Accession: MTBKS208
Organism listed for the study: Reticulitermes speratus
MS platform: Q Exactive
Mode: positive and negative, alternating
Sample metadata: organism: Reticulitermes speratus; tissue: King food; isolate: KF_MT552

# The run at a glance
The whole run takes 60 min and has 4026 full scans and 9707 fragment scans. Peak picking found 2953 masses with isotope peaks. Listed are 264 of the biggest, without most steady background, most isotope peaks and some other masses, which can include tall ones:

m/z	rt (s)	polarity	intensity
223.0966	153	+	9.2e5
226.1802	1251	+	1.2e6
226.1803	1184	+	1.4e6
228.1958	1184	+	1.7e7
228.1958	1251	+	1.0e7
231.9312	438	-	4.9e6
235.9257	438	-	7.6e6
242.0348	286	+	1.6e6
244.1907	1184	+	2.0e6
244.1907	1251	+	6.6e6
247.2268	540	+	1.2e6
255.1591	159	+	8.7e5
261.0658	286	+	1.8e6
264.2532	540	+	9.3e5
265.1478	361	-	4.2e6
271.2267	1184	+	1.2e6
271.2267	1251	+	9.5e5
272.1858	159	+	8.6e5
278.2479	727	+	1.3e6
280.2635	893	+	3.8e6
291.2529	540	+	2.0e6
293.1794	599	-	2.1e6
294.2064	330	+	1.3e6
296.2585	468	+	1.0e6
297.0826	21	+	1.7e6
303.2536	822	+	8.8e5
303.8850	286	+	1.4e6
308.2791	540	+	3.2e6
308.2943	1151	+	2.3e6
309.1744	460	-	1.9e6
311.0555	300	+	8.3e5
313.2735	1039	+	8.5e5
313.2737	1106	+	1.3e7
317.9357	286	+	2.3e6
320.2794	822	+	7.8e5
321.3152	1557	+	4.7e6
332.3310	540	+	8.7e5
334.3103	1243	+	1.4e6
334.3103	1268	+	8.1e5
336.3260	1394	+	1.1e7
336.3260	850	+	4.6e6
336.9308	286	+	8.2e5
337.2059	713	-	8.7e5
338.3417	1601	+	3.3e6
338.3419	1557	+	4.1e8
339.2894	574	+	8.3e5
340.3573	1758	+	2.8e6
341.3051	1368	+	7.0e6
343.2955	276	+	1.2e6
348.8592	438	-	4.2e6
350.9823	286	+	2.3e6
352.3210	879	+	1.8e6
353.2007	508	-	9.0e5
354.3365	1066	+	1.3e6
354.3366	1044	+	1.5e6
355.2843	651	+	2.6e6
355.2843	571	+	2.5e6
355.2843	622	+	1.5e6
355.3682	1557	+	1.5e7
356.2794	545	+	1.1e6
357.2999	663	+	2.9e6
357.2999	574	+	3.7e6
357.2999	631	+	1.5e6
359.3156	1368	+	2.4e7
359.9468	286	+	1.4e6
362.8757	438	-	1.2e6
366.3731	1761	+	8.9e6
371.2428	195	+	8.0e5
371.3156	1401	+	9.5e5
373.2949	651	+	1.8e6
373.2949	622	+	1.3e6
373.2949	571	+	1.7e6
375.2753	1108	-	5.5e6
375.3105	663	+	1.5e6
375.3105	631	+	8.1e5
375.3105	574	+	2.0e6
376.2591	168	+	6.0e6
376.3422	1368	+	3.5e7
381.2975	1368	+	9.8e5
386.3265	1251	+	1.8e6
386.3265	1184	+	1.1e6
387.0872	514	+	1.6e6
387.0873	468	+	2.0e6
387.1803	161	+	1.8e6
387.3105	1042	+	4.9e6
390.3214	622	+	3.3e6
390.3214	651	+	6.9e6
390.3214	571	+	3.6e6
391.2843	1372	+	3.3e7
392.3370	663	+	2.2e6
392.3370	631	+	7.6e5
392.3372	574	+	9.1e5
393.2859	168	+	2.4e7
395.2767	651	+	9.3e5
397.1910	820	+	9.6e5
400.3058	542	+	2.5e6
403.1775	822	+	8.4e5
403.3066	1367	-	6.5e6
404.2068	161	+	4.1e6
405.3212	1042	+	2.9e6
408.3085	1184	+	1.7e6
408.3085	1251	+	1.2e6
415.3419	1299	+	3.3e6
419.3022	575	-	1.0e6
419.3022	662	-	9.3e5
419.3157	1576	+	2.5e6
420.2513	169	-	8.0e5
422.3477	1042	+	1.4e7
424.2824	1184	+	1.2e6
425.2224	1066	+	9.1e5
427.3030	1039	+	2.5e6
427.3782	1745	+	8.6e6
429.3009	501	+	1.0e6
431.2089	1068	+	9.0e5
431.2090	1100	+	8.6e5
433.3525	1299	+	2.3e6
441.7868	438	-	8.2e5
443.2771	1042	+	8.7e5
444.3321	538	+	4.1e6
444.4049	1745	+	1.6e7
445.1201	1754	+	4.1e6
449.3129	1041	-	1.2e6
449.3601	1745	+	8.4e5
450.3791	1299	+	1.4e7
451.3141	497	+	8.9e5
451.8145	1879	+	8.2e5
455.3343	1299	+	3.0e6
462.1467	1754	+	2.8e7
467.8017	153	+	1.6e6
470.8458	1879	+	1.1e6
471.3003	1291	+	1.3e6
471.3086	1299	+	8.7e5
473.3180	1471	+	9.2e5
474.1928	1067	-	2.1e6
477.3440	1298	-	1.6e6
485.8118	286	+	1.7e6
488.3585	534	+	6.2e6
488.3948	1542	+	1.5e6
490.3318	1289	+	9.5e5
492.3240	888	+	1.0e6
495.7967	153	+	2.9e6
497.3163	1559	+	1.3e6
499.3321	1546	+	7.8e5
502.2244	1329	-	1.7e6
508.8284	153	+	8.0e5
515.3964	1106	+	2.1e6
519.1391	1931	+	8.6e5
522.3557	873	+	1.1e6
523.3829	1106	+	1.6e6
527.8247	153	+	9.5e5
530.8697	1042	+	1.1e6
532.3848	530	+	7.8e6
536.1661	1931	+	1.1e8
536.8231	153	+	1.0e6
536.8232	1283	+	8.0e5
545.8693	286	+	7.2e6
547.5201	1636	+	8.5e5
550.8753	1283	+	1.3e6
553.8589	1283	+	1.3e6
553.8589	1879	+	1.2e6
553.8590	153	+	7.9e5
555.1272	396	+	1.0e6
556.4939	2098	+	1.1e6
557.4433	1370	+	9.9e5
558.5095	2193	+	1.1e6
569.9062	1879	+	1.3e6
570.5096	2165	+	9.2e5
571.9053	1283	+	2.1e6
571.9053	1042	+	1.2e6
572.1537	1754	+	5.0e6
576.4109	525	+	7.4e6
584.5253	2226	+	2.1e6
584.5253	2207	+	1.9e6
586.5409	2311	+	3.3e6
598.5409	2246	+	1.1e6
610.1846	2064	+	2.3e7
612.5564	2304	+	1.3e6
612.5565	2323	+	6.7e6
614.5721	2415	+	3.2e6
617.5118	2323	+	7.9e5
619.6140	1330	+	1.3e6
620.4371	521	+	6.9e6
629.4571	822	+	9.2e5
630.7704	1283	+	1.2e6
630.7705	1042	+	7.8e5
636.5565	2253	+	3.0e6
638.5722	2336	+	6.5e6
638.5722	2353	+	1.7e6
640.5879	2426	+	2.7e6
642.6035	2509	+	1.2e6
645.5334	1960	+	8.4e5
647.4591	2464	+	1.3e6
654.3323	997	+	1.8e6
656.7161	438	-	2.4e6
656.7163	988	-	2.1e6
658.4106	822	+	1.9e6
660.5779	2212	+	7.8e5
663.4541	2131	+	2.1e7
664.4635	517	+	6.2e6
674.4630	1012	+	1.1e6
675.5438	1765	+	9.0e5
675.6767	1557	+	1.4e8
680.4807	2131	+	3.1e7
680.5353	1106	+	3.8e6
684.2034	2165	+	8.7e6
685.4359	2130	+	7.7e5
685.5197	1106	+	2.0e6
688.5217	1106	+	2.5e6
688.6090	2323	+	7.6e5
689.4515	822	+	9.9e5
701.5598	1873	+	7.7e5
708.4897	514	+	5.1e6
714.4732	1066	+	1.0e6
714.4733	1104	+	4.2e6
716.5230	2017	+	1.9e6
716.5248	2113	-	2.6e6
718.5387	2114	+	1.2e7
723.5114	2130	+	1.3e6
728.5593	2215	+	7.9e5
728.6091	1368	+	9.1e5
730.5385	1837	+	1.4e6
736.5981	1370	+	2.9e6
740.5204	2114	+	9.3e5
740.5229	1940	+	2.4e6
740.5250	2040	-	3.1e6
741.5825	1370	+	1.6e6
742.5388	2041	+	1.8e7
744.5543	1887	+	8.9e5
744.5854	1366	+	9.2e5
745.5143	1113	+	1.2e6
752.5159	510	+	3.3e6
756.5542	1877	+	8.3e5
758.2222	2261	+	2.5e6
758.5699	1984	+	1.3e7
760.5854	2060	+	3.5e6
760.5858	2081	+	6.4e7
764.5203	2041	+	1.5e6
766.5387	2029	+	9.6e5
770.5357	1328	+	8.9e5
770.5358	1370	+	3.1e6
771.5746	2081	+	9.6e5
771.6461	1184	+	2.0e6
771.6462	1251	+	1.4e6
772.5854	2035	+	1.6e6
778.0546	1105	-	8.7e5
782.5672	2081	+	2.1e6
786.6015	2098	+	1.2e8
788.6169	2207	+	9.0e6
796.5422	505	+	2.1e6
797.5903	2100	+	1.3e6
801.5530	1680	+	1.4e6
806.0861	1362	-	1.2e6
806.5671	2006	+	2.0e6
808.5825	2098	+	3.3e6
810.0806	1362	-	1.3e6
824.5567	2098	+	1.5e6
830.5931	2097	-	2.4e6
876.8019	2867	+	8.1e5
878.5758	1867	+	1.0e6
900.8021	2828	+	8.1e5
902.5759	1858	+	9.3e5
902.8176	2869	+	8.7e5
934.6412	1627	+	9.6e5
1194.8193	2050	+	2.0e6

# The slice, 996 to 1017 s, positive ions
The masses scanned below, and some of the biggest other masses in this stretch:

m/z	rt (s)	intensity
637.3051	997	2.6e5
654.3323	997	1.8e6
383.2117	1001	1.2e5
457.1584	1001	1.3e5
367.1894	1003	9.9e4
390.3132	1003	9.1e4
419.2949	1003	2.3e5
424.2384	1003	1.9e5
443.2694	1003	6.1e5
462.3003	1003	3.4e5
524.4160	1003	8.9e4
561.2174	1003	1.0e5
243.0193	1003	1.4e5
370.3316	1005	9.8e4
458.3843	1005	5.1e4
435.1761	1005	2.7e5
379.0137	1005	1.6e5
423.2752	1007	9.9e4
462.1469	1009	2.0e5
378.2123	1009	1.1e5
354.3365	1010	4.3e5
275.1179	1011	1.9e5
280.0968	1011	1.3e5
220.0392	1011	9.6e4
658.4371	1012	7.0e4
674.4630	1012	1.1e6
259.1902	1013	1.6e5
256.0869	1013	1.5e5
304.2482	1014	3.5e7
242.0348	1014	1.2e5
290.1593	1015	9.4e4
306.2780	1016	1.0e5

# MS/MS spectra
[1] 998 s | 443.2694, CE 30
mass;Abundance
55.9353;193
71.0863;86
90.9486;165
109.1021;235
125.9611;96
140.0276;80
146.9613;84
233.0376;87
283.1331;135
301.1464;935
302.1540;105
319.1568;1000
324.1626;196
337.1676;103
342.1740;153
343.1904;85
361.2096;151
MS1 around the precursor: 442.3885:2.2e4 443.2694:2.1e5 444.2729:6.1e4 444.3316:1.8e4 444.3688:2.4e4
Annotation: Tentative formulas, best first: C29H35N2O2+ 0.41. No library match.

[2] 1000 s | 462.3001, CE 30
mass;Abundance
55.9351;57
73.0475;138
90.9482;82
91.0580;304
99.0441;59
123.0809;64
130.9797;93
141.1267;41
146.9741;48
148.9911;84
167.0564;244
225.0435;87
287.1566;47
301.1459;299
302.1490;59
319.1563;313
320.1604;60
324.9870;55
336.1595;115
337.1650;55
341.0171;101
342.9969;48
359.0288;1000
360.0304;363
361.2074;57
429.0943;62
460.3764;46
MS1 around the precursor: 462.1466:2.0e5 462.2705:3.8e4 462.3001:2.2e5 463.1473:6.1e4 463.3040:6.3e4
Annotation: Likely siloxane background ion. The spectrum may be mixed.

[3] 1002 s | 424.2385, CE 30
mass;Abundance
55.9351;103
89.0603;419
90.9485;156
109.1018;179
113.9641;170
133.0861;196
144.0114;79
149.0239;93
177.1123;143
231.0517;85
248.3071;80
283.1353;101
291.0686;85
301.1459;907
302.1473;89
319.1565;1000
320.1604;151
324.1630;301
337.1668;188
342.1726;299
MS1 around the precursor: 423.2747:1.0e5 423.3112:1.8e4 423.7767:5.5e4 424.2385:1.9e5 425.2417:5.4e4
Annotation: No formula scored well. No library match.

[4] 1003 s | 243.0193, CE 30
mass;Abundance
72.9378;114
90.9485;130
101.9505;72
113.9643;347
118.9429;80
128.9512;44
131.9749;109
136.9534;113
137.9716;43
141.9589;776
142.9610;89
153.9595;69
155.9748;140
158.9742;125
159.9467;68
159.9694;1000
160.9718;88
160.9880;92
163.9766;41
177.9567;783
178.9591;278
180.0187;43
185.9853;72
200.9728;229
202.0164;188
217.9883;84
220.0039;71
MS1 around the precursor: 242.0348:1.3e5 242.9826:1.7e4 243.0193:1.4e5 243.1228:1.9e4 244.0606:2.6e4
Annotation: Likely inorganic or metal-containing ion.

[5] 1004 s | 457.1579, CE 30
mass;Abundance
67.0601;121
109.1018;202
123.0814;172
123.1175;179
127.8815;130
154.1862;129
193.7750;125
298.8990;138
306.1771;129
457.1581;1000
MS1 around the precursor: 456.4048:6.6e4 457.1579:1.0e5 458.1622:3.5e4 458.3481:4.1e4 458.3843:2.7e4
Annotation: Tentative composition C21H26N2NaO8+. This ion alone may not settle the call.

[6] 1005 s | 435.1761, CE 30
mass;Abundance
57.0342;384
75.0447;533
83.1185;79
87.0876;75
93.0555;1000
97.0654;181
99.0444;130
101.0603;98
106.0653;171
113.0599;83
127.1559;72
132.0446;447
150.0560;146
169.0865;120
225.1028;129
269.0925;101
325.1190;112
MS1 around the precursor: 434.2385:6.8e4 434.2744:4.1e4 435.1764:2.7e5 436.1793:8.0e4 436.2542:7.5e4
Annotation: Tentative composition C21H27N2O8+.
Structure candidates for C21H26N2O8 [M+H]+, most likely first: 18% O=C(Nc1ccc(Cc2ccc(NC(=O)OCC(O)CO)cc2)cc1)OCC(O)CO (in silico); 82% other
Assigned peaks: 325.1190 C18H17N2O4+; 269.0925 C15H13N2O3+ (loss of C6H14O5); 225.1028 C14H13N2O+; 169.0865 C9H13O3+; 150.0560 C8H8NO2+; 132.0446 C8H6NO+; 113.0599 C6H9O2+; 106.0653 C7H8N+; 101.0603 C5H9O2+; 99.0444 C5H7O2+; 97.0654 C6H9O+; 93.0555 C3H9O3+; 75.0447 C3H7O2+; 57.0342 C3H5O+

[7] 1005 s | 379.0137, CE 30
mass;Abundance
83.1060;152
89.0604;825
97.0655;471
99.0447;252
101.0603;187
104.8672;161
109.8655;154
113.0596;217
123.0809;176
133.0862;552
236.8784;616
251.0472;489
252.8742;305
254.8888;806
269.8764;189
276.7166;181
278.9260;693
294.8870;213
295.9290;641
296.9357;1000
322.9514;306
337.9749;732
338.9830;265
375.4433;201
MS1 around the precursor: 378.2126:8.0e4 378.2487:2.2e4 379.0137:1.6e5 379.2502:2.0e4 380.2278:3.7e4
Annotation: Likely inorganic or metal-containing ion.

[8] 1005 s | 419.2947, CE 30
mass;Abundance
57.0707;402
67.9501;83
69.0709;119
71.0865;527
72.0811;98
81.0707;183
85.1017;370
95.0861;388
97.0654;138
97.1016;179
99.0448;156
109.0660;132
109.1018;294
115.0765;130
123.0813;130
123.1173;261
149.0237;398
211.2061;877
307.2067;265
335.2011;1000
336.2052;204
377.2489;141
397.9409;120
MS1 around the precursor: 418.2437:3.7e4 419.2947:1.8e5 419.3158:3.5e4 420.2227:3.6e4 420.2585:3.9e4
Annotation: Tentative composition C29H39O2+. This spectrum alone may not be enough to confirm it.
Assigned peaks: 377.2489 C26H33O2+ (loss of C3H6); 335.2011 C23H27O2+ (loss of C6H12); 307.2067 C22H27O+ (loss of C7H12O); 211.2061 C14H27O+; 123.1173 C9H15+; 123.0813 C8H11O+; 115.0765 C6H11O2+; 109.1018 C8H13+; 109.0660 C7H9O+; 99.0448 C5H7O2+; 97.1016 C7H13+; 97.0654 C6H9O+; 95.0861 C7H11+; 85.1017 C6H13+; 81.0707 C6H9+; 71.0865 C5H11+; 69.0709 C5H9+; 57.0707 C4H9+

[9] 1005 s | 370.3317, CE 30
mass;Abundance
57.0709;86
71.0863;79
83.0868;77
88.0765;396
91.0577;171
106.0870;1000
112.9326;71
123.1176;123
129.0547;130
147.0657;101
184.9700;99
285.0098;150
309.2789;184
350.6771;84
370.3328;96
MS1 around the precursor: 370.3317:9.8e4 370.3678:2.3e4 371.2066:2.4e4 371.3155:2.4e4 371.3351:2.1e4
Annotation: Probably FA 18:1 amide of diethanolamine, C22H43NO3, as [M+H]+.
Assigned peaks: 370.3328 C22H44NO3+ (precursor); 309.2789 C20H37O2+ (loss of C2H7NO); 129.0547 C6H9O3+; 123.1176 C9H15+; 106.0870 C4H12NO2+; 88.0765 C4H10NO+; 83.0868 C6H11+; 71.0863 C5H11+; 57.0709 C4H9+

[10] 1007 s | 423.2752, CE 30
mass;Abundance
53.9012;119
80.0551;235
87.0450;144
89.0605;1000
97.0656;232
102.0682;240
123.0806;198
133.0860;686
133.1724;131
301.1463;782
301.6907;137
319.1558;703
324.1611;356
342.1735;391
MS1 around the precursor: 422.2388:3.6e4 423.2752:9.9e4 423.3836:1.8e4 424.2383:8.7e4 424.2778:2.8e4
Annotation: No formula scored well. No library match.

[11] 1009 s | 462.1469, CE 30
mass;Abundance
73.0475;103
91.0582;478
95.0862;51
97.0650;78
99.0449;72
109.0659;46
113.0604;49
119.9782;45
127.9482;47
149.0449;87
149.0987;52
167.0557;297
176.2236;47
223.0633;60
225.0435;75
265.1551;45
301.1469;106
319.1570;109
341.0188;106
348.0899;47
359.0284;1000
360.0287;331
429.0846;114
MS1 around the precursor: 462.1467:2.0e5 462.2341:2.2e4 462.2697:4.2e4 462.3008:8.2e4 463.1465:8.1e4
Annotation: Likely siloxane background ion.

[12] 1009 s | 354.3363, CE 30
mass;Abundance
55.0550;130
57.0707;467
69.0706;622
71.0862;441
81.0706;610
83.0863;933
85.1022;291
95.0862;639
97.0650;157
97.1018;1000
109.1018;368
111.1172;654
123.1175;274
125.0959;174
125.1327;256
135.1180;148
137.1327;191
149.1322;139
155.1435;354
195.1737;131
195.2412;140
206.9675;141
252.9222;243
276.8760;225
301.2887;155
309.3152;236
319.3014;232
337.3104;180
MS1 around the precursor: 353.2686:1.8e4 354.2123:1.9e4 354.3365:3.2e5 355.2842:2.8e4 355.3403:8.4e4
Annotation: Ion formula C22H44NO2+; adduct and structure open.
Assigned peaks: 337.3104 C22H41O2+ (loss of NH3); 319.3014 C22H39O+ (loss of H2O + NH3); 309.3152 C21H41O+ (loss of CH3NO); 155.1435 C10H19O+ (loss of C12H25NO); 149.1322 C11H17+; 137.1327 C10H17+; 135.1180 C10H15+; 125.1327 C9H17+; 125.0959 C8H13O+; 123.1175 C9H15+; 111.1172 C8H15+; 109.1018 C8H13+; 97.1018 C7H13+; 97.0650 C6H9O+; 95.0862 C7H11+; 85.1022 C6H13+; 83.0863 C6H11+; 81.0706 C6H9+; 71.0862 C5H11+; 69.0706 C5H9+; 57.0707 C4H9+; 55.0550 C4H7+

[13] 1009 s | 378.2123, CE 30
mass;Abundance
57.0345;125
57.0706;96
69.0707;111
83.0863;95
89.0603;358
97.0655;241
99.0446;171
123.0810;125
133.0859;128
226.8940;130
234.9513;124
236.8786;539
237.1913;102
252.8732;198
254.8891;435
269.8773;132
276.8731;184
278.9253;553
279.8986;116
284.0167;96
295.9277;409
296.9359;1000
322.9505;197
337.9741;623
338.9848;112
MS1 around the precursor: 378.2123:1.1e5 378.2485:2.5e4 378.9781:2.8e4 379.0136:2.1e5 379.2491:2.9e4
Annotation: No formula scored well. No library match.

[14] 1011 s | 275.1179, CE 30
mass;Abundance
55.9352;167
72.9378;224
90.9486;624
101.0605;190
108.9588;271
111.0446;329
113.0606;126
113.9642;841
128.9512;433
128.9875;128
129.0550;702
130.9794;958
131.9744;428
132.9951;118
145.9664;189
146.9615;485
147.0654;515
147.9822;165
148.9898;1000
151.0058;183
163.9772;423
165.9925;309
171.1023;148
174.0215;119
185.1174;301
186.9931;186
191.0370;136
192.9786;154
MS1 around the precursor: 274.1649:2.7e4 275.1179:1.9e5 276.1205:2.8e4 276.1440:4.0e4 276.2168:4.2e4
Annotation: Reads as iron adduct ion (FeC11H25NO3+).

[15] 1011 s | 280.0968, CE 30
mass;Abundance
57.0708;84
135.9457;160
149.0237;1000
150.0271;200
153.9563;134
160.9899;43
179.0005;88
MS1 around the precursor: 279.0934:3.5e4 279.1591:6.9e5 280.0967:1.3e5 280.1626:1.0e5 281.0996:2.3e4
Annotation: Tentative formulas, best first: C17H14NO3+ 0.64. The first would be C17H13NO3 as [M+H]+. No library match.

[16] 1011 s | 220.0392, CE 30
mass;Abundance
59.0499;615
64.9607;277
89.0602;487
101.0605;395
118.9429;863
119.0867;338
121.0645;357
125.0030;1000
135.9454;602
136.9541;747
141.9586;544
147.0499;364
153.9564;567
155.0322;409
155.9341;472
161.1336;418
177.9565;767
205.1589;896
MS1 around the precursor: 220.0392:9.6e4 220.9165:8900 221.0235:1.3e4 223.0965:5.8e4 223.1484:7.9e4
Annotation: Reads as iron adduct ion (FeC7H16O4+).

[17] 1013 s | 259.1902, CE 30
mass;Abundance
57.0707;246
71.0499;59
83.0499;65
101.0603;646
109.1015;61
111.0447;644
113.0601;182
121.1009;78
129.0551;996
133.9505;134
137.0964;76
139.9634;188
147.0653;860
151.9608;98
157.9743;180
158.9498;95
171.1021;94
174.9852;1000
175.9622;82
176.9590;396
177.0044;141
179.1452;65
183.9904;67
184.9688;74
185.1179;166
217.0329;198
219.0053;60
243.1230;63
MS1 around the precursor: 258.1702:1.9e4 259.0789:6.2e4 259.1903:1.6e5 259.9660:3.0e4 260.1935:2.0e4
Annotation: Ion formula C14H27O4+; adduct and structure open.
Assigned peaks: 185.1179 C10H17O3+ (loss of C4H10O); 171.1021 C9H15O3+ (loss of C5H12O); 147.0653 C6H11O4+ (loss of C8H16); 137.0964 C9H13O+; 129.0551 C6H9O3+ (loss of C8H18O); 121.1009 C9H13+; 113.0601 C6H9O2+ (loss of C8H18O2); 111.0447 C6H7O2+; 109.1015 C8H13+ (loss of C6H14O4); 101.0603 C5H9O2+ (loss of C9H18O2); 83.0499 C5H7O+ (loss of C9H20O3); 71.0499 C4H7O+ (loss of C10H20O3); 57.0707 C4H9+

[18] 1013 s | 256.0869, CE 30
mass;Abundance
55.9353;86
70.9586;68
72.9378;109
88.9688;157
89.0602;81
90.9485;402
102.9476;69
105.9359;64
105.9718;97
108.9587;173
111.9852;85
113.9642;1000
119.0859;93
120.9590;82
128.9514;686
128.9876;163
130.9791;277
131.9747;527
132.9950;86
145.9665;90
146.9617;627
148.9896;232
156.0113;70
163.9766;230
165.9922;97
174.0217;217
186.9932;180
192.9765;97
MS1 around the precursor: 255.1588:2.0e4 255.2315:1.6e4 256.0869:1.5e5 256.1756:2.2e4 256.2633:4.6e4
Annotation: Reads as iron adduct ion (FeC10H20N2O2+).

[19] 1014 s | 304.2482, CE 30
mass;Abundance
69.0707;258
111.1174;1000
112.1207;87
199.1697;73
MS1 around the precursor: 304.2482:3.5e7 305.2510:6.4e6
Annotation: Likely 2,2,4-Trimethyl-1,3-pentadienol diisobutyrate, CC(C)C(=O)OCC(C)(C)C(OC(=O)C(C)C)C(C)C (C16H30O4, [M+NH4]+). Class: Carboxylic acids and derivatives.
Structure candidates for C16H30O4 [M+NH4]+, most likely first: 87% 2,2,4-Trimethyl-1,3-pentadienol diisobutyrate, CC(C)C(=O)OCC(C)(C)C(OC(=O)C(C)C)C(C)C; 4% (3-butanoyloxy-2,2,4-trimethylpentyl) butanoate, CCCC(=O)OCC(C)(C)C(OC(=O)CCC)C(C)C; 9% other
Assigned peaks: 199.1697 C12H23O2+ (loss of C4H11NO2); 111.1174 C8H15+ (loss of C8H19NO4); 69.0707 C5H9+

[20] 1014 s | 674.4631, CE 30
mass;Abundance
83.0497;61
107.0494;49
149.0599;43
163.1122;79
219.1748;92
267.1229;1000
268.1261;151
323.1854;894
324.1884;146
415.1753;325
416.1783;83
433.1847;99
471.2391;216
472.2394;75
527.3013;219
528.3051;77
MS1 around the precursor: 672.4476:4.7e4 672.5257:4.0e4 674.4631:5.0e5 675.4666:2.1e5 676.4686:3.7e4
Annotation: Likely CC(C)(C)c1cc(CCC(=O)OCC(CO)(CO)COC(=O)CCc2cc(C(C)(C)C)c(O)c(C(C)(C)C)c2)cc(C(C)(C)C)c1O (C39H60O8, [M+NH4]+).
Structure candidates for C39H60O8 [M+NH4]+, most likely first: 75% CC(C)(C)c1cc(CCC(=O)OCC(CO)(CO)COC(=O)CCc2cc(C(C)(C)C)c(O)c(C(C)(C)C)c2)cc(C(C)(C)C)c1O; 25% other
Assigned peaks: 323.1854 C18H27O5+; 267.1229 C14H19O5+; 219.1748 C15H23O+ (piece *Cc1cc(C(C)(C)C)c(O)c(C(C)(C)C)c1); 163.1122 C11H15O+; 149.0599 C9H9O2+; 107.0494 C7H7O+ hydroxybenzyl; 83.0497 C5H7O+

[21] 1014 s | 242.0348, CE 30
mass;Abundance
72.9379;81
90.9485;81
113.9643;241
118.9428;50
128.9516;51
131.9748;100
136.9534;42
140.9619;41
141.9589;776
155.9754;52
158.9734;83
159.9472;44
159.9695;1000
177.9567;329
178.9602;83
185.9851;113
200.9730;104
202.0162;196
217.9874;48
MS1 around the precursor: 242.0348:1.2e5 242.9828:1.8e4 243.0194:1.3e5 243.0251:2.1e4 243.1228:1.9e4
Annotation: Likely inorganic or metal-containing ion.

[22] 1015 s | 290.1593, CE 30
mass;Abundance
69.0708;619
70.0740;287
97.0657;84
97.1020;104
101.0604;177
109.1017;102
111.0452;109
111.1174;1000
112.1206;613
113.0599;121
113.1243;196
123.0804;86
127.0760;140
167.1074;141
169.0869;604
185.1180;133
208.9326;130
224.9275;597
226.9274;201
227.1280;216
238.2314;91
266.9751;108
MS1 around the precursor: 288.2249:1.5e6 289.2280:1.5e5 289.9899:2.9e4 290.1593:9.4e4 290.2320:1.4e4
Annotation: Tentative composition C13H24NO6+.
Assigned peaks: 227.1280 C12H19O4+ (loss of CH5NO2); 185.1180 C10H17O3+ (loss of C3H7NO3); 169.0869 C9H13O3+ (loss of C4H11NO3); 167.1074 C10H15O2+ (loss of C3H9NO4); 127.0760 C7H11O2+ (loss of C6H13NO4); 123.0804 C8H11O+ (loss of C5H13NO5); 113.0599 C6H9O2+ (loss of C7H15NO4); 111.1174 C8H15+ (loss of C5H9NO6); 111.0452 C6H7O2+ (loss of C7H17NO4); 109.1017 C8H13+ (loss of C5H11NO6); 101.0604 C5H9O2+ (loss of C8H15NO4); 97.1020 C7H13+ (loss of C6H11NO6); 97.0657 C6H9O+ (loss of C7H15NO5); 69.0708 C5H9+

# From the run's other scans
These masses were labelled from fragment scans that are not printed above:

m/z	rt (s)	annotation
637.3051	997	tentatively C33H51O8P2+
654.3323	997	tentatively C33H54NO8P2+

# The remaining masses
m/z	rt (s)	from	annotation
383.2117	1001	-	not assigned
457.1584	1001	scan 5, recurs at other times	tentatively C21H26N2NaO8+ (perhaps background, or a peak's tail)
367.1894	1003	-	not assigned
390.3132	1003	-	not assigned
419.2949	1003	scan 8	tentatively C29H39O2+
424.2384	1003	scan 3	not assigned
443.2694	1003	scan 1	not assigned
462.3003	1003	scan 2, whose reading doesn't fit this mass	not assigned
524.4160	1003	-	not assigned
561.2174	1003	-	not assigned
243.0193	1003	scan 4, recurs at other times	probably an inorganic or metal-containing ion (perhaps background, or a peak's tail)
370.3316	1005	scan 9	likely FA 18:1 amide of diethanolamine, C22H43NO3 [M+H]+, usually a lab contaminant
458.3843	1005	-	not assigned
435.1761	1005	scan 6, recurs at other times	tentatively C21H27N2O8+ (perhaps background, or a peak's tail)
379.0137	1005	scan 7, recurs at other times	probably an inorganic or metal-containing ion (perhaps background, or a peak's tail)
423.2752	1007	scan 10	not assigned
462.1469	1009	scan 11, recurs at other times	probably a siloxane background ion (perhaps background, or a peak's tail)
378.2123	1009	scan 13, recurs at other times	not assigned (perhaps background, or a peak's tail)
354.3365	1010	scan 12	C22H44NO2+
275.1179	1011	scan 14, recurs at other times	probably an iron adduct ion (perhaps background, or a peak's tail)
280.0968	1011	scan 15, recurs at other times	not assigned (perhaps background, or a peak's tail)
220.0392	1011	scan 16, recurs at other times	probably an iron adduct ion (perhaps background, or a peak's tail)
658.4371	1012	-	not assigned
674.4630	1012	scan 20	likely CC(C)(C)c1cc(CCC(=O)OCC(CO)(CO)COC(=O)CCc2cc(C(C)(C)C)c(O)c(C(C)(C)C)c2)cc(C(C)(C)C)c1O, C39H60O8 [M+NH4]+, usually a lab contaminant
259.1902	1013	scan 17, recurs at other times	C14H27O4+ (perhaps background, or a peak's tail)
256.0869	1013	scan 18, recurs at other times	probably an iron adduct ion (perhaps background, or a peak's tail)
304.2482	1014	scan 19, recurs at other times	likely 2,2,4-Trimethyl-1,3-pentadienol diisobutyrate, C16H30O4 [M+NH4]+, usually a lab contaminant (perhaps background, or a peak's tail)
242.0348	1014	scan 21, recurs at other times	probably an inorganic or metal-containing ion (perhaps background, or a peak's tail)
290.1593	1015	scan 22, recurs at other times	tentatively C13H24NO6+ (perhaps background, or a peak's tail)
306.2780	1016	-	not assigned